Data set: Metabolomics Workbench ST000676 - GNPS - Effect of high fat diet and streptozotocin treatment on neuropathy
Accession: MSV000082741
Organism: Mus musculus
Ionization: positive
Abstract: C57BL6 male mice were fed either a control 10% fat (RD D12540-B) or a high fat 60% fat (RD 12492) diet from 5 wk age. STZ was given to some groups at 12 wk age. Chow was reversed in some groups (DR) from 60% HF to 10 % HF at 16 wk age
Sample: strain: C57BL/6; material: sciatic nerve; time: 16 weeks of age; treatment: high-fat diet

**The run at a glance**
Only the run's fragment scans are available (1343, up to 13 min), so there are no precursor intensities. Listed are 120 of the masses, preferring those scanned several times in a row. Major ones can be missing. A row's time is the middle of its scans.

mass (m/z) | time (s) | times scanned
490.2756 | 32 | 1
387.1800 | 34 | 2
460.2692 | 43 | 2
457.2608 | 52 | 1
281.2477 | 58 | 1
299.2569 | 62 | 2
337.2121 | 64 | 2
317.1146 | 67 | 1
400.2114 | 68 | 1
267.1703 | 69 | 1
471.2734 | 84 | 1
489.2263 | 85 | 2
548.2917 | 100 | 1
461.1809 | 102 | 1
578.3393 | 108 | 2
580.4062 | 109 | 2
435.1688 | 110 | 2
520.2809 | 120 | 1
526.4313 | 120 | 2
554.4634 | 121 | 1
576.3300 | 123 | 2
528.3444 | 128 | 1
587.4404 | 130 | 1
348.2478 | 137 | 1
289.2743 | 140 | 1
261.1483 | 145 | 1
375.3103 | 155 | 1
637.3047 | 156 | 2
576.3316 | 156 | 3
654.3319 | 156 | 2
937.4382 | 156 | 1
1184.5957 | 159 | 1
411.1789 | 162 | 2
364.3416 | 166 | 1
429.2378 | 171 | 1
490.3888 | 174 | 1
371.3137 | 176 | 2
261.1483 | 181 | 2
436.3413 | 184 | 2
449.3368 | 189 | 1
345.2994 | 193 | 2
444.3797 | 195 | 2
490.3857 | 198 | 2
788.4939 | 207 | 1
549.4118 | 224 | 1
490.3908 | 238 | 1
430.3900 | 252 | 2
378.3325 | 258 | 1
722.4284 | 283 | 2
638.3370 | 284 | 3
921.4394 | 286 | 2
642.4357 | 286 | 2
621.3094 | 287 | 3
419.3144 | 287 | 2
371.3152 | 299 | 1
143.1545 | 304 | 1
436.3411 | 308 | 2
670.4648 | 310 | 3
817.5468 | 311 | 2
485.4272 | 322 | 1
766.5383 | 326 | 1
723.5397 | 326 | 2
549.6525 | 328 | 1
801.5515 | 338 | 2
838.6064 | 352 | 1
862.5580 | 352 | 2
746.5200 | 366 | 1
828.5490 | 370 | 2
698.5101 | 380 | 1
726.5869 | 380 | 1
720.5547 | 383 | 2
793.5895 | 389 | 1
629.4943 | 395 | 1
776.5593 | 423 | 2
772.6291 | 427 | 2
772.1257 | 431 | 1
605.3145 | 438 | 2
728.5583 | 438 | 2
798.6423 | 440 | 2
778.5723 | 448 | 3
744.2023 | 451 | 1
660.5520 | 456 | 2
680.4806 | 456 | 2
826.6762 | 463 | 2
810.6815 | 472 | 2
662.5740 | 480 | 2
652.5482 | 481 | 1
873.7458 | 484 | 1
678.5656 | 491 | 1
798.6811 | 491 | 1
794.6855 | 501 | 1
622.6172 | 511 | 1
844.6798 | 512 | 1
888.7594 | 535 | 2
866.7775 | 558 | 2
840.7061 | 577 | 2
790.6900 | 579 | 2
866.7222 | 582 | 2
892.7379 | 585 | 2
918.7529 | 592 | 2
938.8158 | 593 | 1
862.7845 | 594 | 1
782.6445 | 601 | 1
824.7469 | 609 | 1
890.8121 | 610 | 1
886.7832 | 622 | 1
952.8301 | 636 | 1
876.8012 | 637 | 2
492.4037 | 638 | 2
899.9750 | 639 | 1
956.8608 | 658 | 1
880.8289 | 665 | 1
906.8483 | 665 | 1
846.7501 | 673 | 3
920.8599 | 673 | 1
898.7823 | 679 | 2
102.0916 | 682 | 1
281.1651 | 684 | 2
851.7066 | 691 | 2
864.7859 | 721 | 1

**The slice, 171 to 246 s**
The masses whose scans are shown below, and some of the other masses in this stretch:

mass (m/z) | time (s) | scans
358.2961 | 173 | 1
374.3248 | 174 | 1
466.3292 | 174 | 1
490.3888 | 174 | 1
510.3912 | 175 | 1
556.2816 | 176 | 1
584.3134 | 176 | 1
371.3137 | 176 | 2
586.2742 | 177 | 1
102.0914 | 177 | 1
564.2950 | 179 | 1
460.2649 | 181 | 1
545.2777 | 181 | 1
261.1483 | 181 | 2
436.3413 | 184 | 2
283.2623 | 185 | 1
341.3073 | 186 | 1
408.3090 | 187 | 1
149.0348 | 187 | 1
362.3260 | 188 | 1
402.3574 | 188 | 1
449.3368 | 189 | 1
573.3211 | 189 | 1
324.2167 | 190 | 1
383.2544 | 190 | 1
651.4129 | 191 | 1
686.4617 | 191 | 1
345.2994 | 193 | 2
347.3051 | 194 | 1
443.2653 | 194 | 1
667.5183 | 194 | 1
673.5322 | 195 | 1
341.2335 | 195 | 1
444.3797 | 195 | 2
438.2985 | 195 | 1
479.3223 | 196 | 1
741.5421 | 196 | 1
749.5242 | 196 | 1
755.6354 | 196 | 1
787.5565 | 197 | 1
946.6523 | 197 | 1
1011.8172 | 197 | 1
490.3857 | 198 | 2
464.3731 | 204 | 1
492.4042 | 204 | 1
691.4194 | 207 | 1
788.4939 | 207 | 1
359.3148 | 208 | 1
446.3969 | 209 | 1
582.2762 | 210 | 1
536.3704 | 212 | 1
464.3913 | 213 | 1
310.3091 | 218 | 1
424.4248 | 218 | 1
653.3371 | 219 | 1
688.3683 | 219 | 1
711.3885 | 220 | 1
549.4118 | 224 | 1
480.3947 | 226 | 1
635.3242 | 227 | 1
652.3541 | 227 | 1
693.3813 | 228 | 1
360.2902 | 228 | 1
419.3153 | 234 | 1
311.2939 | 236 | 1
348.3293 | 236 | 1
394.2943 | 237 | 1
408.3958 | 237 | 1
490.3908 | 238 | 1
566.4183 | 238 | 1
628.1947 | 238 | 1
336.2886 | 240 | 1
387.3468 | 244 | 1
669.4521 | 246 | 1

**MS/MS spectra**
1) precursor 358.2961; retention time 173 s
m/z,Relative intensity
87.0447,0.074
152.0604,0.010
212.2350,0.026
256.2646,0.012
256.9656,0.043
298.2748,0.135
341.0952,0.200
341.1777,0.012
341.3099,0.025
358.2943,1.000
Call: Ion formula probably C20H40NO4+.

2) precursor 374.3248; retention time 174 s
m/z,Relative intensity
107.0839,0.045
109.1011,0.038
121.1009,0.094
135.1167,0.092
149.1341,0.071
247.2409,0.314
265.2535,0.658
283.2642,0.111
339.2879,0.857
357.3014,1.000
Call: Probably MG 18:1, C21H40O4, as [M+NH4]+.
Assigned peaks:
  m/z 357.3014 C21H41O4+ (loss of NH3)
  m/z 339.2879 C21H39O3+ (loss of H2O + NH3)
  m/z 283.2642 C18H35O2+ (loss of C3H9NO2)
  m/z 265.2535 C18H33O+
  m/z 247.2409 C18H31+
  m/z 135.1167 C10H15+
  m/z 121.1009 C9H13+

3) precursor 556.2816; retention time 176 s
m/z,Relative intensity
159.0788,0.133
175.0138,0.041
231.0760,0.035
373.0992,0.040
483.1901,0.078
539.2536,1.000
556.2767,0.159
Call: Neutral losses: NH3 to 539.2536. Formula: undetermined. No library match.

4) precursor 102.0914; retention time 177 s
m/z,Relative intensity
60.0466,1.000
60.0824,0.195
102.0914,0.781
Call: Ion formula probably C5H12NO+.

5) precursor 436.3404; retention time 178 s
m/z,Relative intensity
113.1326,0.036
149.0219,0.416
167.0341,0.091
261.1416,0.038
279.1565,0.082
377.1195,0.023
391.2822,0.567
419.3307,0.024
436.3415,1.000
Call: [M+NH4]+ of C26H42O4; a weak lead is Diisononyl phthalate, CC(C)CCCCCCOC(=O)c1ccccc1C(=O)OCCCCCCC(C)C or something close to it. Class: Benzene and substituted derivatives. This scan alone may not settle the call.
Assigned peaks:
  m/z 436.3415 C26H46NO4+ precursor
  m/z 391.2822 C24H39O4+ (loss of C2H7N)
  m/z 167.0341 C8H7O4+
  m/z 113.1326 C8H17+
Candidates for C26H42O4 [M+NH4]+, with the chance of each:
  Diisononyl phthalate, CC(C)CCCCCCOC(=O)c1ccccc1C(=O)OCCCCCCC(C)C, p=0.20
  2-octadecoxycarbonylbenzoic acid, CCCCCCCCCCCCCCCCCCOC(=O)c1ccccc1C(=O)O, p=0.04
  Dinonyl phthalate, CCCCCCCCCOC(=O)c1ccccc1C(=O)OCCCCCCCCC, p=0.03
  2-(11-methylheptadecoxycarbonyl)benzoic acid, CCCCCCC(C)CCCCCCCCCCOC(=O)c1ccccc1C(=O)O, p=0.03
  Octyl decyl phthalate, CCCCCCCCCCOC(=O)c1ccccc1C(=O)OCCCCCCCC, p=0.03
  something else, p=0.67

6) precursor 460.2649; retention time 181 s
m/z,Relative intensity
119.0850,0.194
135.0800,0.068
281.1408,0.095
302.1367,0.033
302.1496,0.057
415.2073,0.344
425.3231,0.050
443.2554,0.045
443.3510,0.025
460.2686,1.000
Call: Neutral losses: C2H7N to 415.2073. Low-mass fragments fit 119.0850 C9H11+. Candidate ion formulas, none certain: C21H38N3O8+ 0.10. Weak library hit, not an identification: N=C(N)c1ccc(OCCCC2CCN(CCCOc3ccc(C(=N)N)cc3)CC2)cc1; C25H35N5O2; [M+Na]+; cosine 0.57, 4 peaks.

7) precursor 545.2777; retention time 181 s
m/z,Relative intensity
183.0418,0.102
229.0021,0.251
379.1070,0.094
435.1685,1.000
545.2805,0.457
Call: Candidate ion formulas, none certain: C27H47O7P2+ 0.20. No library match.

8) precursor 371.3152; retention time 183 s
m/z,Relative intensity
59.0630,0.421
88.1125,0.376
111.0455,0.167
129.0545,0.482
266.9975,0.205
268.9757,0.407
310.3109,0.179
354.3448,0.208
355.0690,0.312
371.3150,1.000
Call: Ion formula probably C22H43O4+.

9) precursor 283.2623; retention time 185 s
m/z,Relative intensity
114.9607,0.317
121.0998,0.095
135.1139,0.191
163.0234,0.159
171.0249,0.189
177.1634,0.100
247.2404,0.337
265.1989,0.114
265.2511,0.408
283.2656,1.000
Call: Neutral losses: H2O to 265.2511, 2 H2O to 247.2404. Formula: undetermined. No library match.

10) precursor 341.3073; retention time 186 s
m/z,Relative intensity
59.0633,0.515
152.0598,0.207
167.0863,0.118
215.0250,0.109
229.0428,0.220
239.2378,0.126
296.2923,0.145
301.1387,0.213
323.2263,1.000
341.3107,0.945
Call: Formula: undetermined. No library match.

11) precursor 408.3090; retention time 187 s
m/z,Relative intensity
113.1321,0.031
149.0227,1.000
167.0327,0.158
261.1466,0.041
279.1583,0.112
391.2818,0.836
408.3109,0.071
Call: Ion C24H42NO4+, likely [M+NH4]+ of C24H38O4; structure open. Class: Benzene and substituted derivatives.
Assigned peaks:
  m/z 408.3109 C24H42NO4+ precursor
  m/z 391.2818 C24H39O4+ (loss of NH3)
  m/z 279.1583 C16H23O4+ (loss of C8H19N)
  m/z 167.0327 C8H7O4+
  m/z 149.0227 C8H5O3+

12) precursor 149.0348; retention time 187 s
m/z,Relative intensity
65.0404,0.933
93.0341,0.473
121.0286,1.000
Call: Ion formula probably C7H5N2O2+.

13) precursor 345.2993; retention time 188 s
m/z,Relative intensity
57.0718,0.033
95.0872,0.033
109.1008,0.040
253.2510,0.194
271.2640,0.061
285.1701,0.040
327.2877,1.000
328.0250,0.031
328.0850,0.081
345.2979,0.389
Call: A weak lead: MG 17:0, C20H40O4, [M+H]+.
Assigned peaks:
  m/z 345.2979 C20H41O4+ precursor
  m/z 327.2877 C20H39O3+ (loss of H2O)
  m/z 271.2640 C17H35O2+ (loss of C3H6O2)
  m/z 253.2510 C17H33O+ (loss of C3H8O3)

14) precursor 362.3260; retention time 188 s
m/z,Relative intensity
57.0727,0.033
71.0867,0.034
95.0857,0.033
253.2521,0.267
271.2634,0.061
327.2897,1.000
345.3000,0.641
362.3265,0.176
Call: Probably MG 17:0, C20H40O4, as [M+NH4]+.
Assigned peaks:
  m/z 362.3265 C20H44NO4+ precursor
  m/z 345.3000 C20H41O4+ (loss of NH3)
  m/z 327.2897 C20H39O3+ (loss of H2O + NH3)
  m/z 271.2634 C17H35O2+ (loss of C3H9NO2)
  m/z 253.2521 C17H33O+

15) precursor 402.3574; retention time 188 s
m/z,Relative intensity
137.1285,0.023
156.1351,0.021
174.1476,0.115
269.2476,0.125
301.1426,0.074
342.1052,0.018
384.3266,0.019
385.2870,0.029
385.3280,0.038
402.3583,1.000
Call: Ion formula probably C23H48NO4+.

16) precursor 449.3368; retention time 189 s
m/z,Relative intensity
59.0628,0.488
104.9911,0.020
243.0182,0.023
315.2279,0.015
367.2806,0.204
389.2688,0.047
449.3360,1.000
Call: The ion is C26H45N2O4+. This ion alone may not settle the call.

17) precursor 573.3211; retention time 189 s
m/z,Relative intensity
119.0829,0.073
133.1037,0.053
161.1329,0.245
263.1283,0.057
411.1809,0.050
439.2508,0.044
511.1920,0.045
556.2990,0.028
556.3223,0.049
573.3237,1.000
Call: Low-mass fragments fit 161.1329 C12H17+. Formula: undetermined. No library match.

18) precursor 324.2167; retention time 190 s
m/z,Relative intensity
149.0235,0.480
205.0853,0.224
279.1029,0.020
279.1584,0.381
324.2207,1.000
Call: Neutral losses: C2H7N to 279.1584. Candidate ion formulas, none certain: C18H30NO4+ 0.50. Assuming C18H30NO4+: assigned product ions: 279.1584 C16H23O4+, 149.0235 C8H5O3+. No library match.

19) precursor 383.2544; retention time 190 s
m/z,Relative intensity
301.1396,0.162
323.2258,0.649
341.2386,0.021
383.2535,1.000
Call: Elutes with scan 14, and the two masses fit one molecule, C20H40O4, as [M+NH4]+ there and [M+K]+ here. That would make the ion C20H40KO4+.

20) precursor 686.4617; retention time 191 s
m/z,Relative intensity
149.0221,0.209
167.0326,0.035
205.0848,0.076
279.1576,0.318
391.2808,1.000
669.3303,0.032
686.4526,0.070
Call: Ion formula probably C40H64NO8+. This ion alone may not settle the call.

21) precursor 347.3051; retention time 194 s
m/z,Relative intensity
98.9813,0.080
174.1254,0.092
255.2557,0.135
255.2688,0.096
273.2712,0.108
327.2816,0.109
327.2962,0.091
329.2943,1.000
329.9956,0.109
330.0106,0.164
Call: Neutral losses: H2O to 329.2943. Candidate ion formulas, none certain: C22H39N2O+ 0.93. The first would be C22H38N2O as [M+H]+. Assuming C22H39N2O+: peaks explained: 329.2943 C22H37N2+, 255.2688 C17H35O+. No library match.

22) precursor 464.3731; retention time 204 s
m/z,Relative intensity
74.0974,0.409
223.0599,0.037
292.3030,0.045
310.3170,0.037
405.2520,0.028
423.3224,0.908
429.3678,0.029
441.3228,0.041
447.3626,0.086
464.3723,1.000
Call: Ion formula probably C28H50NO4+. This scan alone may not settle the call.

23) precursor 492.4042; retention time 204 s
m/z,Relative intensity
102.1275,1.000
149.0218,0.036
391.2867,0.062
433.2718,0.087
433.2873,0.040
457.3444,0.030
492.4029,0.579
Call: Ion formula probably C30H54NO4+. This scan alone may not settle the call.
Assigned peaks:
  m/z 492.4029 C30H54NO4+ precursor
  m/z 102.1275 C6H16N+

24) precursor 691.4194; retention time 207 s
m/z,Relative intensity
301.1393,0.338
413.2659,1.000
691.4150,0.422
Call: Ion formula probably C40H60NaO8+. This scan alone may not settle the call.
Assigned peaks:
  m/z 691.4150 C40H60NaO8+ precursor
  m/z 301.1393 C16H22NaO4+

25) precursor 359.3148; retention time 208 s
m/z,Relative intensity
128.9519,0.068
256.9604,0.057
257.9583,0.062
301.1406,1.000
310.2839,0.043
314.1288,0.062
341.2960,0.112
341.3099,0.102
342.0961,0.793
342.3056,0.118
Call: Ion formula probably C21H43O4+. This spectrum alone may not be enough to confirm it. Much of the strong signal is not assigned to this ion.

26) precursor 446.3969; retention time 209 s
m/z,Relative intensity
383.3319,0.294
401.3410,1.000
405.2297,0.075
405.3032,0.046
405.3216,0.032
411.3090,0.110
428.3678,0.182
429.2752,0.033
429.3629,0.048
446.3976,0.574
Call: Ion formula probably C29H52NO2+.
Assigned peaks:
  m/z 446.3976 C29H52NO2+ precursor
  m/z 401.3410 C27H45O2+ (loss of C2H7N)
  m/z 383.3319 C27H43O+
Candidates for C29H53NO3 [M+H-H2O]+, with the chance of each:
  CCNCCCC(C)(O)C1CCC2(C)C1C(O)CC1C3(C)CCC(O)C(C)(C)C3CCC12C, p=0.21
  something else, p=0.79

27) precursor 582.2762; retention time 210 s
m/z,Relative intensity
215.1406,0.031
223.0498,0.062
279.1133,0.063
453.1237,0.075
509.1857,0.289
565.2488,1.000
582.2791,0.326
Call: Ion formula probably C29H46NO7P2+.
Assigned peaks:
  m/z 582.2791 C29H46NO7P2+ precursor
  m/z 565.2488 C29H43O7P2+ (loss of NH3)
  m/z 509.1857 C25H35O7P2+ (loss of C4H11N)
  m/z 453.1237 C21H27O7P2+ (loss of C8H19N)
  m/z 223.0498 C4H17O6P2+

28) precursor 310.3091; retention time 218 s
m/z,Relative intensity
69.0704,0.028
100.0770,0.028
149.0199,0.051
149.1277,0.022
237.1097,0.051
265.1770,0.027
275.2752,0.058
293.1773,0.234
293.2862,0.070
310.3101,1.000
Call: Ion formula probably C20H40NO+.

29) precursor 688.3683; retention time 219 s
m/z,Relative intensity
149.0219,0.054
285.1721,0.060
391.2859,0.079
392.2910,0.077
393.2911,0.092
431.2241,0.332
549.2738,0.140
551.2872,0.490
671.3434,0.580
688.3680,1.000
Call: Neutral losses: NH3 to 671.3434. Formula: undetermined. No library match.

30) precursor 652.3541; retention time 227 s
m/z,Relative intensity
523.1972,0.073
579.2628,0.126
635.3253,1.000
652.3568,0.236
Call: Ion formula probably C34H56NO7P2+.
Assigned peaks:
  m/z 652.3568 C34H56NO7P2+ precursor
  m/z 635.3253 C34H53O7P2+ (loss of NH3)
  m/z 579.2628 C30H45O7P2+ (loss of C4H11N)
  m/z 523.1972 C26H37O7P2+ (loss of C8H19N)

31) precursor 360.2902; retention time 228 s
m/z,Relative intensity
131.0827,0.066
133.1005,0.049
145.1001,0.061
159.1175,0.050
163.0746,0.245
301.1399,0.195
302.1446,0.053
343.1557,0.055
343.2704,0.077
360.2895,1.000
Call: Ion formula probably C23H38NO2+.
Assigned peaks:
  m/z 360.2895 C23H38NO2+ precursor
  m/z 163.0746 C10H11O2+ (loss of C13H27N)
  m/z 159.1175 C12H15+
  m/z 145.1001 C11H13+
  m/z 133.1005 C10H13+

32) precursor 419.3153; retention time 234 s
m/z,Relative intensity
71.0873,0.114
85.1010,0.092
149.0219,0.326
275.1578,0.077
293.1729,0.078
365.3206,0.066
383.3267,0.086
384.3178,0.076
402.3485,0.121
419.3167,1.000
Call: Ion C26H43O4+, likely [M+H]+ of C26H42O4; structure open.

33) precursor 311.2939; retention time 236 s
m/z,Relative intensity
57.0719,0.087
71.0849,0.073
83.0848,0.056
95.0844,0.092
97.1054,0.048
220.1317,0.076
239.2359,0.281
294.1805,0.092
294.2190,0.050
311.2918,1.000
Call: Ion formula probably C20H39O2+.
Assigned peaks:
  m/z 311.2918 C20H39O2+ precursor
  m/z 239.2359 C16H31O+ (loss of C4H8O)
  m/z 95.0844 C7H11+
  m/z 83.0848 C6H11+
  m/z 71.0849 C5H11+

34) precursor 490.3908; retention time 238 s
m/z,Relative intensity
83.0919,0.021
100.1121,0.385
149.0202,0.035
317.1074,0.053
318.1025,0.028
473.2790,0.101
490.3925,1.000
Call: Ion formula probably C30H52NO4+. This scan alone may not settle the call.
Assigned peaks:
  m/z 490.3925 C30H52NO4+ precursor
  m/z 100.1121 C6H14N+

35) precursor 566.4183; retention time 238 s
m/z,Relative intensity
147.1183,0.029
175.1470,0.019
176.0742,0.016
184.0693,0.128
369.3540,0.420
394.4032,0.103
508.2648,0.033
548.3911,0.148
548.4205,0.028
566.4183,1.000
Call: A weak lead: LPC 21:0, C29H60NO7P, [M+H]+. This scan alone may not settle the call.
Assigned peaks:
  m/z 566.4183 C29H61NO7P+ precursor
  m/z 394.4032 C26H52NO+ (loss of C3H9O6P)
  m/z 175.1470 C13H19+

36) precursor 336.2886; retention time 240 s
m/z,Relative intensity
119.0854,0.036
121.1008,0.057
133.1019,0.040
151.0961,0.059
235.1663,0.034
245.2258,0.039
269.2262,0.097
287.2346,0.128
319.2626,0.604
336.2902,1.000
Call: Probably FA 20:4 methyl ester, C21H34O2, as [M+NH4]+.
Assigned peaks:
  m/z 336.2902 C21H38NO2+ precursor
  m/z 319.2626 C21H35O2+ (loss of NH3)
  m/z 269.2262 C20H29+
  m/z 245.2258 C18H29+ (loss of C3H9NO2)
  m/z 133.1019 C10H13+
  m/z 121.1008 C9H13+
  m/z 119.0854 C9H11+

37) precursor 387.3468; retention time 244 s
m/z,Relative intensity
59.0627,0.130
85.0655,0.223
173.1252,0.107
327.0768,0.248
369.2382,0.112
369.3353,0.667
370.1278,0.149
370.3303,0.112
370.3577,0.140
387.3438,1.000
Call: Ion C23H47O4+, likely [M+H]+ of C23H46O4; structure open.

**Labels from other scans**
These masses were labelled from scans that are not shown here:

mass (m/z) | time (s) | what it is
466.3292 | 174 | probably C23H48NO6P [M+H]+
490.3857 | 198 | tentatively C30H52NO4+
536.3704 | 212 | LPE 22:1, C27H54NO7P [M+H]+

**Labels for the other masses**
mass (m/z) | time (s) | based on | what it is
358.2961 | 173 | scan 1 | tentatively C20H40NO4+
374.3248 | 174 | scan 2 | likely MG 18:1, C21H40O4 [M+NH4]+
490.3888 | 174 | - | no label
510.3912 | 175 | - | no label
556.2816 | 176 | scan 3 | no label
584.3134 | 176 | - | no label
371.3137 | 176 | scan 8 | tentatively C22H43O4+
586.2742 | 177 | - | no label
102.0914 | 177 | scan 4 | tentatively C5H12NO+
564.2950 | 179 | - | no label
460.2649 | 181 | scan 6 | no label
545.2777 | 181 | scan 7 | no label
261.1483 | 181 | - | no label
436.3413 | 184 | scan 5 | tentatively Diisononyl phthalate or an isomer, C26H42O4 [M+NH4]+, usually a lab contaminant
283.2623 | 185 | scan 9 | no label
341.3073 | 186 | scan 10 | no label
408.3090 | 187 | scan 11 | probably C24H38O4 [M+NH4]+
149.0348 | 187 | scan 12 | tentatively C7H5N2O2+
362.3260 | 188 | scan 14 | likely MG 17:0, C20H40O4 [M+NH4]+
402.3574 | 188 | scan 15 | tentatively C23H48NO4+
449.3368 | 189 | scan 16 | probably C26H45N2O4+
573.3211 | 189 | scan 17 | no label
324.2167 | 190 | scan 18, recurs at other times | no label (perhaps background, or a peak's tail)
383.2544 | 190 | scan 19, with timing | probably [M+K]+ of the molecule that gives 362.3260 (likely MG 17:0)
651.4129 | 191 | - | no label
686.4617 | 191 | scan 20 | tentatively C40H64NO8+
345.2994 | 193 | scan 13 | tentatively MG 17:0, C20H40O4 [M+H]+
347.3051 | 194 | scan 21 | no label
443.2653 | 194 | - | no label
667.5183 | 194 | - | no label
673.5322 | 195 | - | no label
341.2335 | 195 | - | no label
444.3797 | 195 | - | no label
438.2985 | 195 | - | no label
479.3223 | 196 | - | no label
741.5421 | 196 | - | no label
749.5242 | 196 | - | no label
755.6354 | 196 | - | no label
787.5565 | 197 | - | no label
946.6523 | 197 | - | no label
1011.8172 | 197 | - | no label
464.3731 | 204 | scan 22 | tentatively C28H50NO4+
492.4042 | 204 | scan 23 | tentatively C30H54NO4+
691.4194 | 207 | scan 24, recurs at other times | tentatively C40H60NaO8+ (perhaps background, or a peak's tail)
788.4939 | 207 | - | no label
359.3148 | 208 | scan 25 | tentatively C21H43O4+ (the spectrum may be mixed)
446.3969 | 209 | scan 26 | tentatively C29H52NO2+
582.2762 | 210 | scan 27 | tentatively C29H46NO7P2+
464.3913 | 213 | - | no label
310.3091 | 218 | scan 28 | tentatively C20H40NO+
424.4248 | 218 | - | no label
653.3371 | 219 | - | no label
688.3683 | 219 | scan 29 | no label
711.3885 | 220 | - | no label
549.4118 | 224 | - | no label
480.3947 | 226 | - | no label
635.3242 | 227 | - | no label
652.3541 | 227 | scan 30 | tentatively C34H56NO7P2+
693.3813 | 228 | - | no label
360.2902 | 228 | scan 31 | tentatively C23H38NO2+
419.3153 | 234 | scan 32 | probably C26H42O4 [M+H]+
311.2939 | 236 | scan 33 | tentatively C20H39O2+
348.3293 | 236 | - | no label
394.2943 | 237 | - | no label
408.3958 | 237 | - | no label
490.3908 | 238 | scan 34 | tentatively C30H52NO4+
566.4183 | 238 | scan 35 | tentatively LPC 21:0, C29H60NO7P [M+H]+
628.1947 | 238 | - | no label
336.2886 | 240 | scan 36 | likely FA 20:4 methyl ester, C21H34O2 [M+NH4]+
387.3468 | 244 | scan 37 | probably C23H46O4 [M+H]+
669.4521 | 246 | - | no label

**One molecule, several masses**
- At 188 s, 2 masses probably come from one molecule, likely MG 17:0 (C20H40O4): 362.3260 [M+NH4]+ and 383.2544 [M+K]+.